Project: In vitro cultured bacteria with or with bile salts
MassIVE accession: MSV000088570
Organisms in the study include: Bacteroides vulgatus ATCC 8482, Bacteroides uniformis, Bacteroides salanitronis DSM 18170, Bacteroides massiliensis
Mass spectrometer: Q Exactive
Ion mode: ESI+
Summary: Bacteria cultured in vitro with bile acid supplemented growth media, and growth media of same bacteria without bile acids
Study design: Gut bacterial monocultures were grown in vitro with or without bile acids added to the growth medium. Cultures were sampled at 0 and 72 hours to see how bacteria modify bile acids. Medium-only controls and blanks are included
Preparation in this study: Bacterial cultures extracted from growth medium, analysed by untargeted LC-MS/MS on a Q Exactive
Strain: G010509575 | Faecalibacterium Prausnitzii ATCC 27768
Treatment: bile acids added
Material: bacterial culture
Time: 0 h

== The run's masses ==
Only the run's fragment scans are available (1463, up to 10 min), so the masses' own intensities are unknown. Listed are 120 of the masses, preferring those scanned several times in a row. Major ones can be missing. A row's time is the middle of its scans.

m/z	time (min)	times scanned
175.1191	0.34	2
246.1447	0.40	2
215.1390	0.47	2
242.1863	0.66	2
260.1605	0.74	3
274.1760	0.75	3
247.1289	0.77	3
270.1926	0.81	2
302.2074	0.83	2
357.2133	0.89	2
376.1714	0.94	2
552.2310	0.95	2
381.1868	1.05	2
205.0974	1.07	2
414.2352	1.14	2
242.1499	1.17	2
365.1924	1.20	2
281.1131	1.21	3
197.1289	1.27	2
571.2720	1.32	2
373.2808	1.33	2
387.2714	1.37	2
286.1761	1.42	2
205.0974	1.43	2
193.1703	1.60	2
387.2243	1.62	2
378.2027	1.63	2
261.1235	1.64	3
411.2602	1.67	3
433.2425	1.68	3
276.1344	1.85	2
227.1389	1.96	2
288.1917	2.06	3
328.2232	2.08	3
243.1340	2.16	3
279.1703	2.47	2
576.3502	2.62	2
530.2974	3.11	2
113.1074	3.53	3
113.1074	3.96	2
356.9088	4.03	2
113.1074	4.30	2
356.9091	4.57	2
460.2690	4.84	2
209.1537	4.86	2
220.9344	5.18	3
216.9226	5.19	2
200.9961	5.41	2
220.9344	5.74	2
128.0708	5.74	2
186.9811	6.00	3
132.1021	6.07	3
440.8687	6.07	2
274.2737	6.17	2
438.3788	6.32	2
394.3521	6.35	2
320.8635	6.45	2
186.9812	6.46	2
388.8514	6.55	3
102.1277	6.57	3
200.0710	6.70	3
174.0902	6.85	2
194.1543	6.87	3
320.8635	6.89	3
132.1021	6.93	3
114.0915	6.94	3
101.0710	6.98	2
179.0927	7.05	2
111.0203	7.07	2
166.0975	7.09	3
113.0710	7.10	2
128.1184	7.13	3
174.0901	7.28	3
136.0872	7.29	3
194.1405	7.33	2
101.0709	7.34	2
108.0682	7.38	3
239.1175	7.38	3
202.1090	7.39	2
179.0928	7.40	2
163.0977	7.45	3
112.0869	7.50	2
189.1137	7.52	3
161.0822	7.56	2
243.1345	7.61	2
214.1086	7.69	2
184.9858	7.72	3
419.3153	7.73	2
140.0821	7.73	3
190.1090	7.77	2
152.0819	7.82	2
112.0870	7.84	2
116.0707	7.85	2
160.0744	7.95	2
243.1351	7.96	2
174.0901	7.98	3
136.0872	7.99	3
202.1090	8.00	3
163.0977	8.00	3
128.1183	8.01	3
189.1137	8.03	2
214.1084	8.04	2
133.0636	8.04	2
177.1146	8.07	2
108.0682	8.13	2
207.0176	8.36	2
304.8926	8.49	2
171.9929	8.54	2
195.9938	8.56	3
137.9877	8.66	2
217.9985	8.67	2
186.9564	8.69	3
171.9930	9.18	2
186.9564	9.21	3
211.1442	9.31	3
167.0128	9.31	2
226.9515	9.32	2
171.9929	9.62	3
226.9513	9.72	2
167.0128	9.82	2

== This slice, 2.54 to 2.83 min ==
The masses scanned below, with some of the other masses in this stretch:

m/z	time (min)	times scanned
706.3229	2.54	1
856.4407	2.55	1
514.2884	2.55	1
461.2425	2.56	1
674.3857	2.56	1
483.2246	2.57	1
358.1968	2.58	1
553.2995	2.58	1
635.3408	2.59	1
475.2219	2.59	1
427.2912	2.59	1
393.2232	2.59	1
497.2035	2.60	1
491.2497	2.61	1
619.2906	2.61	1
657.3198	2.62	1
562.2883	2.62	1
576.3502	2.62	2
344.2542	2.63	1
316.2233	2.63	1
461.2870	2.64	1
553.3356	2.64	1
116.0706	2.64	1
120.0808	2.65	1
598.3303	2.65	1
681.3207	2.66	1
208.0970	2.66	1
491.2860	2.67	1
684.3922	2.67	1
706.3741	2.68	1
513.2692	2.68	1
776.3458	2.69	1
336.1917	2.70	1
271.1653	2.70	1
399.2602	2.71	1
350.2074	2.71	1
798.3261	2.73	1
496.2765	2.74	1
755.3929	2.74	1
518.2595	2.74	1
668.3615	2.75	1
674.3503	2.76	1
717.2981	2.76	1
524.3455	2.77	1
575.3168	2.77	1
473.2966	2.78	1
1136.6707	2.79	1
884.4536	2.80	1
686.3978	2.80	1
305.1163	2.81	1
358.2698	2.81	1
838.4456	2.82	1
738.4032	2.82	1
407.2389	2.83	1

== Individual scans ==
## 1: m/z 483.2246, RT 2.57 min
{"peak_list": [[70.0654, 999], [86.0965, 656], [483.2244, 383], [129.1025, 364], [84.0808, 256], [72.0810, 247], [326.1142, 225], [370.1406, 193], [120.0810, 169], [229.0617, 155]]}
C20H36N4NaO6S+; most likely C20H36N4O6S as [M+Na]+. No structure assigned. Class: Carboxylic acids and derivatives. This ion alone may not settle the call.
Peak assignments:
70.0654: C4H8N+
72.0810: C4H10N+
84.0808: C5H10N+
86.0965: C5H12N+
120.0810: C8H10N+
129.1025: C6H13N2O+
326.1142: C12H21N3NaO4S+ (loss of C8H15NO2)
370.1406: C14H25N3NaO5S+ (loss of C6H11NO)
483.2244: C20H36N4NaO6S+ precursor

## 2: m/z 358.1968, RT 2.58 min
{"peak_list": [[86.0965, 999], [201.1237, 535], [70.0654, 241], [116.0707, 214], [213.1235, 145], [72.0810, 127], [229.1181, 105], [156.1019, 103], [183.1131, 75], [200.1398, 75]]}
C16H28N3O6+; most likely C16H27N3O6 as [M+H]+. No structure assigned.
Peak assignments:
70.0654: C4H8N+
72.0810: C4H10N+
86.0965: C5H12N+
116.0707: C5H10NO2+
156.1019: C8H14NO2+
183.1131: C9H15N2O2+ (loss of C7H13NO4)
200.1398: C9H18N3O2+ (loss of C7H10O4)
201.1237: C9H17N2O3+ (loss of C7H11NO3)
213.1235: C10H17N2O3+ (loss of C6H11NO3)
229.1181: C10H17N2O4+ (loss of C6H11NO2)

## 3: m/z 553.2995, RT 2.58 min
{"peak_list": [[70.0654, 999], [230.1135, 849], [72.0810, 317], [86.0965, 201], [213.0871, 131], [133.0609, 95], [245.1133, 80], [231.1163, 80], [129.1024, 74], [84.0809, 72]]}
Ion formula C25H41N6O8+; adduct and structure open.
Peak assignments:
70.0654: C4H8N+
72.0810: C4H10N+
84.0809: C5H10N+
86.0965: C5H12N+
129.1024: C6H13N2O+
133.0609: C4H9N2O3+
213.0871: C9H13N2O4+
230.1135: C9H16N3O4+
245.1133: C10H17N2O5+

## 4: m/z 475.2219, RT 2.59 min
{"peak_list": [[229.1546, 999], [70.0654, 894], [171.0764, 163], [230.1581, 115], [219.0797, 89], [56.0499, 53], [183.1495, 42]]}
Ion formula C20H35N4O7S+; adduct and structure open.
Peak assignments:
56.0499: C3H6N+
70.0654: C4H8N+
171.0764: C7H11N2O3+
183.1495: C10H19N2O+
229.1546: C11H21N2O3+

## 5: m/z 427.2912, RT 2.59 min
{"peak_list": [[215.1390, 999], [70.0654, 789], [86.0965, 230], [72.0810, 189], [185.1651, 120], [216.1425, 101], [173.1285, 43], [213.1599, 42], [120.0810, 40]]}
C21H39N4O5+; most likely C21H38N4O5 as [M+H]+. No structure assigned. Class: Polypeptides.
Chance of each structure for C21H38N4O5 [M+H]+:
CC(C)CC(NC(=O)C(N)C(C)C)C(=O)N1CCCC1C(=O)NC(C(=O)O)C(C)C 15%
CCC(C)C(NC(=O)C(N)C(C)C)C(=O)N1CCCC1C(=O)NC(C(=O)O)C(C)C (in silico) 7%
not listed 78%
Peak assignments:
70.0654: C4H8N+
72.0810: C4H10N+
86.0965: C5H12N+
120.0810: C8H10N+
173.1285: C8H17N2O2+
185.1651: C10H21N2O+
213.1599: C11H21N2O2+
215.1390: C10H19N2O3+

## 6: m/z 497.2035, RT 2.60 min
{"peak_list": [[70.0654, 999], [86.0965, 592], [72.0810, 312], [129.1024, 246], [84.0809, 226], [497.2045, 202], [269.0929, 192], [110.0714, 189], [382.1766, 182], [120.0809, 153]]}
C20H34N4NaO7S+; most likely C20H34N4O7S as [M+Na]+. No structure assigned.
Peak assignments:
70.0654: C4H8N+
72.0810: C4H10N+
84.0809: C5H10N+
86.0965: C5H12N+
110.0714: C5H8N3+
120.0809: C8H10N+
129.1024: C6H13N2O+
382.1766: C16H29N3NaO4S+ (loss of C4H5NO3)
497.2045: C20H34N4NaO7S+ precursor

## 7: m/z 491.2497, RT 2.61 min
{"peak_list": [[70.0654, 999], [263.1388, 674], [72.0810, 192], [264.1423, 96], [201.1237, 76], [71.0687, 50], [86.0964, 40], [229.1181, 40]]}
Ion formula C24H35N4O7+; adduct and structure open. Class: Carboxylic acids and derivatives.
Peak assignments:
70.0654: C4H8N+
72.0810: C4H10N+
86.0964: C5H12N+
201.1237: C9H17N2O3+
229.1181: C10H17N2O4+
263.1388: C14H19N2O3+

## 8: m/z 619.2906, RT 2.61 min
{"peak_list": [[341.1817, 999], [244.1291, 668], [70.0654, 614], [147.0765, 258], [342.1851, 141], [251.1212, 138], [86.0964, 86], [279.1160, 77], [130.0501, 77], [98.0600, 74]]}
C29H43N6O7S+; most likely C29H42N6O7S as [M+H]+. No structure assigned. Class: Polypeptides.
Chance of each structure for C29H42N6O7S [M+H]+:
CSCCC(N)C(=O)NC(Cc1ccccc1)C(=O)N1CCCC1C(=O)N1CCCC1C(=O)NC(CCC(N)=O)C(=O)O (in silico) 23%
not listed 77%
Peak assignments:
70.0654: C4H8N+
86.0964: C5H12N+
98.0600: C5H8NO+
130.0501: C5H8NO3+
147.0765: C5H11N2O3+
244.1291: C10H18N3O4+
251.1212: C13H19N2OS+
279.1160: C14H19N2O2S+
341.1817: C15H25N4O5+

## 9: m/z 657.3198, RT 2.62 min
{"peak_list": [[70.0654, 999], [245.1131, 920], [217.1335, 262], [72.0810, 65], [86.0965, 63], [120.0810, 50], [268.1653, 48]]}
C30H46N6NaO9+; most likely C30H46N6O9 as [M+Na]+. No structure assigned. This ion alone may not settle the call.
Peak assignments:
70.0654: C4H8N+
72.0810: C4H10N+
86.0965: C5H12N+
120.0810: C8H10N+
217.1335: C13H17N2O+
268.1653: C13H22N3O3+

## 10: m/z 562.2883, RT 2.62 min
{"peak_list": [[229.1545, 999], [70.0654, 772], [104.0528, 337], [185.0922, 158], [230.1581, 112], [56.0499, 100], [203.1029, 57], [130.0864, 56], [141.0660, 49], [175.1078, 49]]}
C24H44N5O8S+; most likely C24H43N5O8S as [M+H]+. No structure assigned.
Chance of each structure for C24H43N5O8S [M+H]+:
CSCCC(NC(=O)C(NC(=O)C(N)C(C)O)C(C)O)C(=O)N1CCCC1C(=O)NC(CC(C)C)C(=O)O (in silico) 7%
CCC(C)C(NC(=O)C1CCCN1C(=O)C(CCSC)NC(=O)C(NC(=O)C(N)C(C)O)C(C)O)C(=O)O (in silico) 5%
not listed 88%
Peak assignments:
56.0499: C3H6N+
70.0654: C4H8N+
104.0528: C4H10NS+
130.0864: C6H12NO2+
141.0660: C6H9N2O2+
175.1078: C7H15N2O3+
185.0922: C8H13N2O3+
203.1029: C8H15N2O4+
229.1545: C11H21N2O3+

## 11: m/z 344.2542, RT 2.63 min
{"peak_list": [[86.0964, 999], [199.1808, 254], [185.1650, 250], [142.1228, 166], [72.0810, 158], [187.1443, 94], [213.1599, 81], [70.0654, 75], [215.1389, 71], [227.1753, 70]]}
C17H34N3O4+; most likely C17H33N3O4 as [M+H]+. No structure assigned.
Chance of each structure for C17H33N3O4 [M+H]+:
Leu-Leu-Val, CC(C)CC(N)C(=O)NC(CC(C)C)C(=O)NC(C(=O)O)C(C)C 5%
Ile-Leu-Val, CCC(C)C(N)C(=O)NC(CC(C)C)C(=O)NC(C(=O)O)C(C)C 3%
Leu-Ile-Val, CCC(C)C(NC(=O)C(N)CC(C)C)C(=O)NC(C(=O)O)C(C)C 3%
not listed 89%
Peak assignments:
70.0654: C4H8N+
72.0810: C4H10N+
86.0964: C5H12N+
142.1228: C8H16NO+
185.1650: C10H21N2O+ (loss of C7H13NO3)
187.1443: C9H19N2O2+ (loss of C8H15NO2)
199.1808: C11H23N2O+ (loss of C6H11NO3)
213.1599: C11H21N2O2+ (loss of C6H13NO2)
215.1389: C10H19N2O3+ (loss of C7H15NO)
227.1753: C12H23N2O2+ (loss of C5H11NO2)

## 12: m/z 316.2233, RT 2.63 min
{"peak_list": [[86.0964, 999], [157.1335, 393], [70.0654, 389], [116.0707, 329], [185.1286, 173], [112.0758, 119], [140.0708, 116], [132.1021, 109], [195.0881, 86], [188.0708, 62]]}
Tentatively Ala-Leu-Ile, CCC(C)C(NC(=O)C(CC(C)C)NC(=O)C(C)N)C(=O)O or a related isomer (C15H29N3O4, [M+H]+).
Peak assignments:
70.0654: C4H8N+
86.0964: C5H12N+
112.0758: C6H10NO+
116.0707: C5H10NO2+
132.1021: C6H14NO2+ (loss of C9H16N2O2)
140.0708: C7H10NO2+ (loss of C8H20N2O2)
157.1335: C8H17N2O+ (loss of C7H13NO3)
185.1286: C9H17N2O2+ (loss of C6H13NO2)

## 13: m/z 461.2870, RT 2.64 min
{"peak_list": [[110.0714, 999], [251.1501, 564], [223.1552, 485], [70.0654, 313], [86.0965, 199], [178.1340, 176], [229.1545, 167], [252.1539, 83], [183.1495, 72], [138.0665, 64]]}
Ion formula probably C23H37N6O4+. This ion alone may not settle the call.
Peak assignments:
70.0654: C4H8N+
86.0965: C5H12N+
110.0714: C5H8N3+
138.0665: C6H8N3O+
178.1340: C10H16N3+
183.1495: C10H19N2O+
223.1552: C11H19N4O+
229.1545: C11H21N2O3+
251.1501: C12H19N4O2+

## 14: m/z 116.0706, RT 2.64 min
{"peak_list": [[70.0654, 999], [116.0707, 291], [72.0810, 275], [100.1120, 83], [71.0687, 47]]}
Ion formula C5H10NO2+; adduct and structure open. May be an in-source fragment.
Peak assignments:
70.0654: C4H8N+ (loss of CH2O2)
72.0810: C4H10N+ (loss of CO2)
116.0707: C5H10NO2+ precursor

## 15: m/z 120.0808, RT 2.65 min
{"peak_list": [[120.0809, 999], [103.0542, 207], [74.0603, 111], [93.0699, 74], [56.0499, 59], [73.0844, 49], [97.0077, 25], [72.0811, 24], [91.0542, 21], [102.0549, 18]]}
Ion formula C8H10N+; adduct and structure open. May be an in-source fragment.
Peak assignments:
56.0499: C3H6N+ (loss of C5H4)
91.0542: C7H7+ (loss of CH3N)
93.0699: C7H9+ (loss of HCN)
103.0542: C8H7+ (loss of NH3)
120.0809: C8H10N+ precursor

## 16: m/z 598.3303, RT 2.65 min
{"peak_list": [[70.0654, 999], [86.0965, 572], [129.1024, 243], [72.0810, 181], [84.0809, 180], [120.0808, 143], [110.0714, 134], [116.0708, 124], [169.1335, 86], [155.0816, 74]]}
Ion formula probably C28H45N7NaO6+. This ion alone may not settle the call.
Peak assignments:
70.0654: C4H8N+
72.0810: C4H10N+
84.0809: C5H10N+
86.0965: C5H12N+
110.0714: C5H8N3+
116.0708: C5H10NO2+
120.0808: C8H10N+
129.1024: C6H13N2O+
155.0816: C7H11N2O2+
169.1335: C9H17N2O+

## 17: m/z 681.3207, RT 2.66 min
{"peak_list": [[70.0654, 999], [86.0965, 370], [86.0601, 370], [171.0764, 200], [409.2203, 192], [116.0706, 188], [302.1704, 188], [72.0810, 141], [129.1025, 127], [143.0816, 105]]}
Tentatively CC(NC(=O)C(N)C(C)C)C(=O)N1CCCC1C(=O)NC(Cc1ccccc1)C(=O)N1CCCC1C(=O)NC(CCC(=O)O)C(=O)O or a related isomer (C32H46N6O9, [M+Na]+). Class: Carboxylic acids and derivatives. This ion alone may not settle the call.
Peak assignments:
70.0654: C4H8N+
72.0810: C4H10N+
86.0601: C4H8NO+
86.0965: C5H12N+
116.0706: C5H10NO2+
129.1025: C6H13N2O+
143.0816: C6H11N2O2+
171.0764: C7H11N2O3+

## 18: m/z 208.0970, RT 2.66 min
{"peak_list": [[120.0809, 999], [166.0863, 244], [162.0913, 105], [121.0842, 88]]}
Neutral formula C11H13NO3 ([M+H]+); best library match N-acetylphenylalanine, SMILES CC(O)=NC(Cc1ccccc1)C(=O)O. Belongs to Organic acids and derivatives / Carboxylic acids and derivatives.
Peak assignments:
120.0809: C8H10N+ phenylalanine immonium
162.0913: C10H12NO+ (loss of CH2O2)
166.0863: C9H12NO2+ (loss of C2H2O)

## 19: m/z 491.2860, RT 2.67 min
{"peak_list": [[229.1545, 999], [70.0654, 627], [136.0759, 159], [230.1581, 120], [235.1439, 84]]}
Ion formula C25H39N4O6+; adduct and structure open. Class: Carboxylic acids and derivatives.
Peak assignments:
70.0654: C4H8N+
136.0759: C8H10NO+
229.1545: C11H21N2O3+
235.1439: C13H19N2O2+

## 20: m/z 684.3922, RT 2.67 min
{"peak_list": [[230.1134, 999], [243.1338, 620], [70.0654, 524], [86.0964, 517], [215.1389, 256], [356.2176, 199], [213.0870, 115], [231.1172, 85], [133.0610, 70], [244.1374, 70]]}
Ion formula C31H54N7O10+; adduct and structure open. Class: Carboxylic acids and derivatives.
Peak assignments:
70.0654: C4H8N+
86.0964: C5H12N+
133.0610: C4H9N2O3+
213.0870: C9H13N2O4+
215.1389: C10H19N2O3+
230.1134: C9H16N3O4+
243.1338: C11H19N2O4+
356.2176: C17H30N3O5+

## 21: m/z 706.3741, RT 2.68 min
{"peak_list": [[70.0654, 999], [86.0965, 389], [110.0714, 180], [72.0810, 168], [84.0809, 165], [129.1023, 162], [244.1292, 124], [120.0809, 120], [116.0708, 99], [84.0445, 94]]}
C31H53N7NaO10+; most likely C31H53N7O10 as [M+Na]+. No structure assigned. Class: Carboxylic acids and derivatives. This ion alone may not settle the call.
Peak assignments:
70.0654: C4H8N+
72.0810: C4H10N+
84.0445: C4H6NO+
84.0809: C5H10N+
86.0965: C5H12N+
110.0714: C5H8N3+
116.0708: C5H10NO2+
120.0809: C8H10N+
129.1023: C6H13N2O+

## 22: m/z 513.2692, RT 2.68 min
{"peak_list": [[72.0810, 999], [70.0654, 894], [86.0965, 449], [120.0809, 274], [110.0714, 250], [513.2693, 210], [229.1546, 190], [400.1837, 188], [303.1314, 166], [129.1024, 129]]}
C25H38N4NaO6+; most likely C25H38N4O6 as [M+Na]+. No structure assigned. Class: Carboxylic acids and derivatives. This ion alone may not settle the call.
Peak assignments:
70.0654: C4H8N+
72.0810: C4H10N+
86.0965: C5H12N+
110.0714: C5H8N3+
120.0809: C8H10N+
129.1024: C6H13N2O+
229.1546: C11H21N2O3+
303.1314: C14H20N2NaO4+
400.1837: C19H27N3NaO5+ (loss of C6H11NO)
513.2693: C25H38N4NaO6+ precursor

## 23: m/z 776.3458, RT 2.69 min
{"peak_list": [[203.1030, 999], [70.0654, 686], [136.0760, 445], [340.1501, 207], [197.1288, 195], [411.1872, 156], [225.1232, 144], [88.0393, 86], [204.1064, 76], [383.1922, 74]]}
C35H50N7O13+; most likely C35H49N7O13 as [M+H]+. No structure assigned. Class: Polypeptides.
Chance of each structure for C35H49N7O13 [M+H]+:
CC(C)CC(NC(=O)C1CCC(=O)N1)C(=O)NC(CC(=O)O)C(=O)NC(C)C(=O)NC(Cc1ccc(O)cc1)C(=O)N1CCCC1C(=O)NC(CO)C(=O)O (in silico) 13%
CCC(C)C(NC(=O)C1CCC(=O)N1)C(=O)NC(CC(=O)O)C(=O)NC(C)C(=O)NC(Cc1ccc(O)cc1)C(=O)N1CCCC1C(=O)NC(CO)C(=O)O (in silico) 5%
not listed 82%
Peak assignments:
70.0654: C4H8N+
88.0393: C3H6NO2+
136.0760: C8H10NO+
197.1288: C10H17N2O2+
203.1030: C8H15N2O4+
225.1232: C11H17N2O3+
340.1501: C15H22N3O6+

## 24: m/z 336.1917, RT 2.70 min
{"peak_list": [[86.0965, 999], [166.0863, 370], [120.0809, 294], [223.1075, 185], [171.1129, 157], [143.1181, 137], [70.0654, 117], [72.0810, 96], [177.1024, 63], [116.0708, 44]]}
Tentatively Ile-Gly-Phe, CCC(C)C(N)C(=O)NCC(=O)NC(Cc1ccccc1)C(=O)O or a related isomer (C17H25N3O4, [M+H]+). Class: Polypeptides.
Peak assignments:
70.0654: C4H8N+
72.0810: C4H10N+
86.0965: C5H12N+
116.0708: C5H10NO2+
120.0809: C8H10N+
143.1181: C7H15N2O+ (loss of C10H11NO3)
166.0863: C9H12NO2+ (loss of C8H14N2O2)
171.1129: C8H15N2O2+ (loss of C9H11NO2)
177.1024: C10H13N2O+ (loss of C7H13NO3)
223.1075: C11H15N2O3+ (loss of C6H11NO)

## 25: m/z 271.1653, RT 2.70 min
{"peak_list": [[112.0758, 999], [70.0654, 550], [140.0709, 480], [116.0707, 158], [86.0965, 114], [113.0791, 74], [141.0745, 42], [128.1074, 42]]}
C13H23N2O4+; most likely C13H22N2O4 as [M+H]+. No structure assigned. Class: Carboxylic acids and derivatives.
Peak assignments:
70.0654: C4H8N+
86.0965: C5H12N+ (loss of C8H11NO4)
112.0758: C6H10NO+ (loss of C7H13NO3)
116.0707: C5H10NO2+ (loss of C8H13NO2)
128.1074: C7H14NO+ (loss of C6H9NO3)
140.0709: C7H10NO2+ (loss of C6H13NO2)

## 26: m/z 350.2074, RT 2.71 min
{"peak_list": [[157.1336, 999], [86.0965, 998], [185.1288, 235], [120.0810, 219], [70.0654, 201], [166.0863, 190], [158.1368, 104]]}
C18H28N3O4+; most likely C18H27N3O4 as [M+H]+. No structure assigned. Class: Polypeptides.
Chance of each structure for C18H27N3O4 [M+H]+:
Ala-Ile-Phe, CCC(C)C(NC(=O)C(C)N)C(=O)NC(Cc1ccccc1)C(=O)O 8%
Leu-Ala-Phe, CC(C)CC(N)C(=O)NC(C)C(=O)NC(Cc1ccccc1)C(=O)O 5%
not listed 87%
Peak assignments:
70.0654: C4H8N+
86.0965: C5H12N+
120.0810: C8H10N+
157.1336: C8H17N2O+ (loss of C10H11NO3)
166.0863: C9H12NO2+ (loss of C9H16N2O2)
185.1288: C9H17N2O2+ (loss of C9H11NO2)

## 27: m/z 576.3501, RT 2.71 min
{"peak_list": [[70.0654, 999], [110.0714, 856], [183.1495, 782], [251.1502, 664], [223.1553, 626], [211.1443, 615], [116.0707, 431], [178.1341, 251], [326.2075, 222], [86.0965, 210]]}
C28H46N7O6+; most likely C28H45N7O6 as [M+H]+. No structure assigned. Class: Polypeptides.
Peak assignments:
70.0654: C4H8N+
86.0965: C5H12N+
110.0714: C5H8N3+
116.0707: C5H10NO2+
178.1341: C10H16N3+
183.1495: C10H19N2O+
211.1443: C11H19N2O2+
223.1553: C11H19N4O+
251.1502: C12H19N4O2+
326.2075: C16H28N3O4+

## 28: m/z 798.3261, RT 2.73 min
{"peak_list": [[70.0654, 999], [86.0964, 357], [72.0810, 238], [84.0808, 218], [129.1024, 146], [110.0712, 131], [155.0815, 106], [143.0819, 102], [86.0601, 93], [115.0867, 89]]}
Comes out with scan 23, and the two masses fit one molecule, C35H49N7O13, as [M+H]+ there and [M+Na]+ here. So this ion is probably C35H49N7NaO13+.
Peak assignments:
70.0654: C4H8N+
72.0810: C4H10N+
84.0808: C5H10N+
86.0601: C4H8NO+
86.0964: C5H12N+
110.0712: C5H8N3+
115.0867: C5H11N2O+
129.1024: C6H13N2O+
143.0819: C6H11N2O2+
155.0815: C7H11N2O2+

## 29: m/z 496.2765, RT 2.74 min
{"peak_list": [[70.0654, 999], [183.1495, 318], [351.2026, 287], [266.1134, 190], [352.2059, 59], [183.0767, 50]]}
C23H38N5O7+; most likely C23H37N5O7 as [M+H]+. No structure assigned. Class: Polypeptides.
Chance of each structure for C23H37N5O7 [M+H]+:
CCC(C)C(NC(=O)C1CCCN1C(=O)CNC(=O)C1CCC(=O)N1)C(=O)NC(C(=O)O)C(C)C (in silico) 8%
CC(C)CC(NC(=O)C1CCCN1C(=O)CNC(=O)C1CCC(=O)N1)C(=O)NC(C(=O)O)C(C)C (in silico) 6%
not listed 86%
Peak assignments:
70.0654: C4H8N+
183.0767: C8H11N2O3+
183.1495: C10H19N2O+
266.1134: C12H16N3O4+
351.2026: C17H27N4O4+ (loss of C6H11NO3)

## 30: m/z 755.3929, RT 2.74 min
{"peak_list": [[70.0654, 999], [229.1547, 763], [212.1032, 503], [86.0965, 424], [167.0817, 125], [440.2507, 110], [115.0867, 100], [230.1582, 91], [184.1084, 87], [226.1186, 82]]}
C33H55N8O12+; most likely C33H54N8O12 as [M+H]+. No structure assigned. Class: Peptidomimetics.
Chance of each structure for C33H54N8O12 [M+H]+:
CCC(C)C(NC(=O)C1CCCN1C(=O)C(CC(N)=O)NC(=O)C1CCCN1C(=O)C(NC(=O)C(CC(=O)O)NC(=O)C(N)CO)C(C)CC)C(=O)O (in silico) 10%
not listed 90%
Peak assignments:
70.0654: C4H8N+
86.0965: C5H12N+
115.0867: C5H11N2O+
167.0817: C8H11N2O2+
184.1084: C8H14N3O2+
212.1032: C9H14N3O3+
226.1186: C10H16N3O3+
229.1547: C11H21N2O3+

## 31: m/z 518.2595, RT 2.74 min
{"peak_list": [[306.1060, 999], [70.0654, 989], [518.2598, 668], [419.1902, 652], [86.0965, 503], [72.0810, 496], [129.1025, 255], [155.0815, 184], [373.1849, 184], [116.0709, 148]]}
Elutes with scan 29, and the two masses fit one molecule, C23H37N5O7, as [M+H]+ there and [M+Na]+ here. The ion is then C23H37N5NaO7+.
Peak assignments:
70.0654: C4H8N+
72.0810: C4H10N+
86.0965: C5H12N+
116.0709: C5H10NO2+
129.1025: C6H13N2O+
155.0815: C7H11N2O2+
306.1060: C12H17N3NaO5+
373.1849: C17H26N4NaO4+ (loss of C6H11NO3)
419.1902: C18H28N4NaO6+ (loss of C5H9NO)
518.2598: C23H37N5NaO7+ precursor

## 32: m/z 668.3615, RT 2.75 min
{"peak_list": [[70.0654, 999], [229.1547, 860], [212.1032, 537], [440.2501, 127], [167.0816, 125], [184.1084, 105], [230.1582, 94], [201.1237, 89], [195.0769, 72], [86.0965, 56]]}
C30H50N7O10+; most likely C30H49N7O10 as [M+H]+. No structure assigned.
Peak assignments:
70.0654: C4H8N+
86.0965: C5H12N+
167.0816: C8H11N2O2+
184.1084: C8H14N3O2+
195.0769: C9H11N2O3+
201.1237: C9H17N2O3+
212.1032: C9H14N3O3+
229.1547: C11H21N2O3+

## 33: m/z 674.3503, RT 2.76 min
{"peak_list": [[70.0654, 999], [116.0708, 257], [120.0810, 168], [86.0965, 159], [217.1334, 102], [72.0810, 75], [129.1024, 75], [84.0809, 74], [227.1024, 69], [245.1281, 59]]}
Tentatively CC(C)C(NC(=O)C(CO)NC(=O)C(CCC(N)=O)NC(=O)C1CCCN1C(=O)C1CCCN1C(=O)C(N)Cc1ccccc1)C(=O)O or a related isomer (C32H47N7O9, [M+H]+). This scan alone may not settle the call.
Peak assignments:
70.0654: C4H8N+
72.0810: C4H10N+
84.0809: C5H10N+
86.0965: C5H12N+
116.0708: C5H10NO2+
120.0810: C8H10N+
129.1024: C6H13N2O+
217.1334: C13H17N2O+
227.1024: C10H15N2O4+
245.1281: C14H17N2O2+

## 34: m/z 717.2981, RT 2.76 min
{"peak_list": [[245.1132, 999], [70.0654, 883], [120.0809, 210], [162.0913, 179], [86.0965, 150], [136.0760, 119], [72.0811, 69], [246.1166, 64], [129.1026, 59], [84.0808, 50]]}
Ion formula C34H45N4O13+; adduct and structure open.
Peak assignments:
70.0654: C4H8N+
72.0811: C4H10N+
84.0808: C5H10N+
86.0965: C5H12N+
120.0809: C8H10N+
129.1026: C6H13N2O+
136.0760: C8H10NO+
162.0913: C10H12NO+
245.1132: C10H17N2O5+

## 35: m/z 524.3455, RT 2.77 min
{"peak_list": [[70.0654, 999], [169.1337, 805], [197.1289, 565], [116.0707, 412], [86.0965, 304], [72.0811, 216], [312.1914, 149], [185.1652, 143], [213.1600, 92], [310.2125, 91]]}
Tentatively CC(C)CC(NC(=O)C(N)C(C)C)C(=O)N1CCCC1C(=O)NC(C(=O)N1CCCC1C(=O)O)C(C)C or a related isomer (C26H45N5O6, [M+H]+). Class: Polypeptides.
Peak assignments:
70.0654: C4H8N+
72.0811: C4H10N+
86.0965: C5H12N+
116.0707: C5H10NO2+
169.1337: C9H17N2O+
185.1652: C10H21N2O+
197.1289: C10H17N2O2+
213.1600: C11H21N2O2+
310.2125: C16H28N3O3+
312.1914: C15H26N3O4+

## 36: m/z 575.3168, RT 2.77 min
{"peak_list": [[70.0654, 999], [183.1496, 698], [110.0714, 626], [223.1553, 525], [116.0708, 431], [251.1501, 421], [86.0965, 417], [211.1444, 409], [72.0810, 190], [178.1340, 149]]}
Tentatively CCC(C)C(NC(=O)C(N)CC(N)=O)C(=O)N1CCCC1C(=O)N1CCCC1C(=O)NC(CC(C)C)C(=O)O or a related isomer (C26H44N6O7, [M+Na]+). This ion alone may not settle the call.
Peak assignments:
70.0654: C4H8N+
72.0810: C4H10N+
86.0965: C5H12N+
110.0714: C5H8N3+
116.0708: C5H10NO2+
178.1340: C10H16N3+
183.1496: C10H19N2O+
211.1444: C11H19N2O2+
223.1553: C11H19N4O+

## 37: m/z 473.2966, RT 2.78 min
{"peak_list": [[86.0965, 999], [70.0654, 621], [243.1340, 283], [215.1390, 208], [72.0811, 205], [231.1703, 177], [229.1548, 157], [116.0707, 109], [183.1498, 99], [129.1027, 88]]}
Ion formula probably C22H41N4O7+.
Peak assignments:
70.0654: C4H8N+
72.0811: C4H10N+
86.0965: C5H12N+
116.0707: C5H10NO2+
129.1027: C6H13N2O+
183.1498: C10H19N2O+
215.1390: C10H19N2O3+
229.1548: C11H21N2O3+
231.1703: C11H23N2O3+
243.1340: C11H19N2O4+

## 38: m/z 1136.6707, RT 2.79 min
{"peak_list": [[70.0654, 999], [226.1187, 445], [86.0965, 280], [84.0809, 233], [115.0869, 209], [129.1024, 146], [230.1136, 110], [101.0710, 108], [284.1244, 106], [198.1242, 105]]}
By mass alone: 129.1024 C6H13N2O+, 115.0869 C5H11N2O+, 101.0710 C4H9N2O+, 86.0965 C5H12N+, 84.0809 C5H10N+, 70.0654 C4H8N+.

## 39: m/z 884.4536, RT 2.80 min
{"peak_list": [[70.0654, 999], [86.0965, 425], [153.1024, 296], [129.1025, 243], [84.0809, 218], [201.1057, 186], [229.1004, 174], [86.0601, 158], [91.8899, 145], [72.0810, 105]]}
By mass alone: 153.1024 C8H13N2O+, 129.1025 C6H13N2O+, 86.0965 C5H12N+, 86.0601 C4H8NO+, 84.0809 C5H10N+, 72.0810 C4H10N+, 70.0654 C4H8N+.

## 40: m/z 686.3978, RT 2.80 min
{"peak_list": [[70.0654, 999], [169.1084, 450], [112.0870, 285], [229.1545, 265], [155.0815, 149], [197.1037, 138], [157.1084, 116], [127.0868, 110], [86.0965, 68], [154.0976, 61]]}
Tentatively CCC(C)C(NC(=O)C1CCCN1C(=O)C(Cc1ccccc1)NC(=O)C1CCCN1C(=O)CNC(=O)C(N)CCCNC(=N)N)C(=O)O or a related isomer (C33H51N9O7, [M+H]+). Class: Polypeptides.
Peak assignments:
70.0654: C4H8N+
86.0965: C5H12N+
112.0870: C5H10N3+
127.0868: C6H11N2O+
154.0976: C7H12N3O+
155.0815: C7H11N2O2+
157.1084: C6H13N4O+
169.1084: C7H13N4O+
197.1037: C8H13N4O2+
229.1545: C11H21N2O3+

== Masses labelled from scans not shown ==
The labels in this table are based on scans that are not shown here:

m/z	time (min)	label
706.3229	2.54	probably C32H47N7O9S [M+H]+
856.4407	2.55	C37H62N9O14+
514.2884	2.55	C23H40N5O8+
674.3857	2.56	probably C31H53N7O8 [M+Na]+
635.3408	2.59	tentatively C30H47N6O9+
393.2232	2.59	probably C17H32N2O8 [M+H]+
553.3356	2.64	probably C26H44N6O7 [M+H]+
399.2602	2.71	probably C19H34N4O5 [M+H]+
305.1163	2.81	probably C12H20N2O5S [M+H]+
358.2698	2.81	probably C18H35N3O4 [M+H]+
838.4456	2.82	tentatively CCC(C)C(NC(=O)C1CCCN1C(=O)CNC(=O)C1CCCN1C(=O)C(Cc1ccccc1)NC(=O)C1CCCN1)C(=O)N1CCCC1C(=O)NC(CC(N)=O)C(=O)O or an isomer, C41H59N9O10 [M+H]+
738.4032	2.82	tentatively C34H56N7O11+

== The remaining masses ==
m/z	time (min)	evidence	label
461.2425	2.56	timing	probably [M+H]+ of the molecule that gives 483.2246 (C20H36N4O6S)
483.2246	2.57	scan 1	probably C20H36N4O6S [M+Na]+
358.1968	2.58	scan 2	probably C16H27N3O6 [M+H]+
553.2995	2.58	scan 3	C25H41N6O8+
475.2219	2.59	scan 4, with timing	probably [M+H]+ of the molecule that gives 497.2035 (C20H34N4O7S)
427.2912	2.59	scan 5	probably C21H38N4O5 [M+H]+
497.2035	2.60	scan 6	probably C20H34N4O7S [M+Na]+
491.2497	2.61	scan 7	C24H35N4O7+
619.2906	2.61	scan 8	probably C29H42N6O7S [M+H]+
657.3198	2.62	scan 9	probably C30H46N6O9 [M+Na]+
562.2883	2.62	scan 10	probably C24H43N5O8S [M+H]+
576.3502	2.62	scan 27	probably C28H45N7O6 [M+H]+
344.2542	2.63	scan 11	probably C17H33N3O4 [M+H]+
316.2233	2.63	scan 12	tentatively Ala-Leu-Ile or an isomer, C15H29N3O4 [M+H]+
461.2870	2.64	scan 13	tentatively C23H37N6O4+
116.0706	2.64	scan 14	C5H10NO2+
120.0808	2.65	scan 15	C8H10N+
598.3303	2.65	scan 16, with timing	probably [M+Na]+ of the molecule that gives 576.3502 (C28H45N7O6)
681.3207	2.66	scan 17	tentatively CC(NC(=O)C(N)C(C)C)C(=O)N1CCCC1C(=O)NC(Cc1ccccc1)C(=O)N1CCCC1C(=O)NC(CCC(=O)O)C(=O)O or an isomer, C32H46N6O9 [M+Na]+
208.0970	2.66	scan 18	putatively N-acetylphenylalanine, C11H13NO3 [M+H]+
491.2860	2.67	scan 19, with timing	probably [M+H]+ of the molecule that gives 513.2692 (C25H38N4O6)
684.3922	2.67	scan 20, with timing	probably [M+H]+ of the molecule that gives 706.3741 (C31H53N7O10)
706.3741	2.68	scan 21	probably C31H53N7O10 [M+Na]+
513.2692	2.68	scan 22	probably C25H38N4O6 [M+Na]+
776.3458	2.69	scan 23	probably C35H49N7O13 [M+H]+
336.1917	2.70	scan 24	tentatively Ile-Gly-Phe or an isomer, C17H25N3O4 [M+H]+
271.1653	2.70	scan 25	probably C13H22N2O4 [M+H]+
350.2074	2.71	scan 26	probably C18H27N3O4 [M+H]+
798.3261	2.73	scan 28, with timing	probably [M+Na]+ of the molecule that gives 776.3458 (C35H49N7O13)
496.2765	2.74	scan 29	probably C23H37N5O7 [M+H]+
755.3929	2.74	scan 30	probably C33H54N8O12 [M+H]+
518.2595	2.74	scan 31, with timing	probably [M+Na]+ of the molecule that gives 496.2765 (C23H37N5O7)
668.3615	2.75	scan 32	probably C30H49N7O10 [M+H]+
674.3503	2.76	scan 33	tentatively CC(C)C(NC(=O)C(CO)NC(=O)C(CCC(N)=O)NC(=O)C1CCCN1C(=O)C1CCCN1C(=O)C(N)Cc1ccccc1)C(=O)O or an isomer, C32H47N7O9 [M+H]+
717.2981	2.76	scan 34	C34H45N4O13+
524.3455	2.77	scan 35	tentatively CC(C)CC(NC(=O)C(N)C(C)C)C(=O)N1CCCC1C(=O)NC(C(=O)N1CCCC1C(=O)O)C(C)C or an isomer, C26H45N5O6 [M+H]+
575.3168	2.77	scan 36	tentatively CCC(C)C(NC(=O)C(N)CC(N)=O)C(=O)N1CCCC1C(=O)N1CCCC1C(=O)NC(CC(C)C)C(=O)O or an isomer, C26H44N6O7 [M+Na]+
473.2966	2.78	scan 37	tentatively C22H41N4O7+
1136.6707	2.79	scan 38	unlabelled
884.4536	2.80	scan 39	unlabelled
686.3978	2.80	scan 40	tentatively CCC(C)C(NC(=O)C1CCCN1C(=O)C(Cc1ccccc1)NC(=O)C1CCCN1C(=O)CNC(=O)C(N)CCCNC(=N)N)C(=O)O or an isomer, C33H51N9O7 [M+H]+
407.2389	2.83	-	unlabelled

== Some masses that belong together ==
- At 2.57 min, 2 masses probably come from one molecule, C20H36N4O6S: 483.2246 [M+Na]+ and 461.2425 [M+H]+.
- At 2.60 min, 2 masses probably come from one molecule, C20H34N4O7S: 497.2035 [M+Na]+ and 475.2219 [M+H]+.
- At 2.62 min, 2 masses probably come from one molecule, C28H45N7O6: 576.3502 [M+H]+ and 598.3303 [M+Na]+.
- At 2.68 min, 2 masses probably come from one molecule, C31H53N7O10: 706.3741 [M+Na]+ and 684.3922 [M+H]+.
- At 2.68 min, 2 masses probably come from one molecule, C25H38N4O6: 513.2692 [M+Na]+ and 491.2860 [M+H]+.
- At 2.69 min, 2 masses probably come from one molecule, C35H49N7O13: 776.3458 [M+H]+ and 798.3261 [M+Na]+.
- At 2.74 min, 2 masses probably come from one molecule, C23H37N5O7: 496.2765 [M+H]+ and 518.2595 [M+Na]+.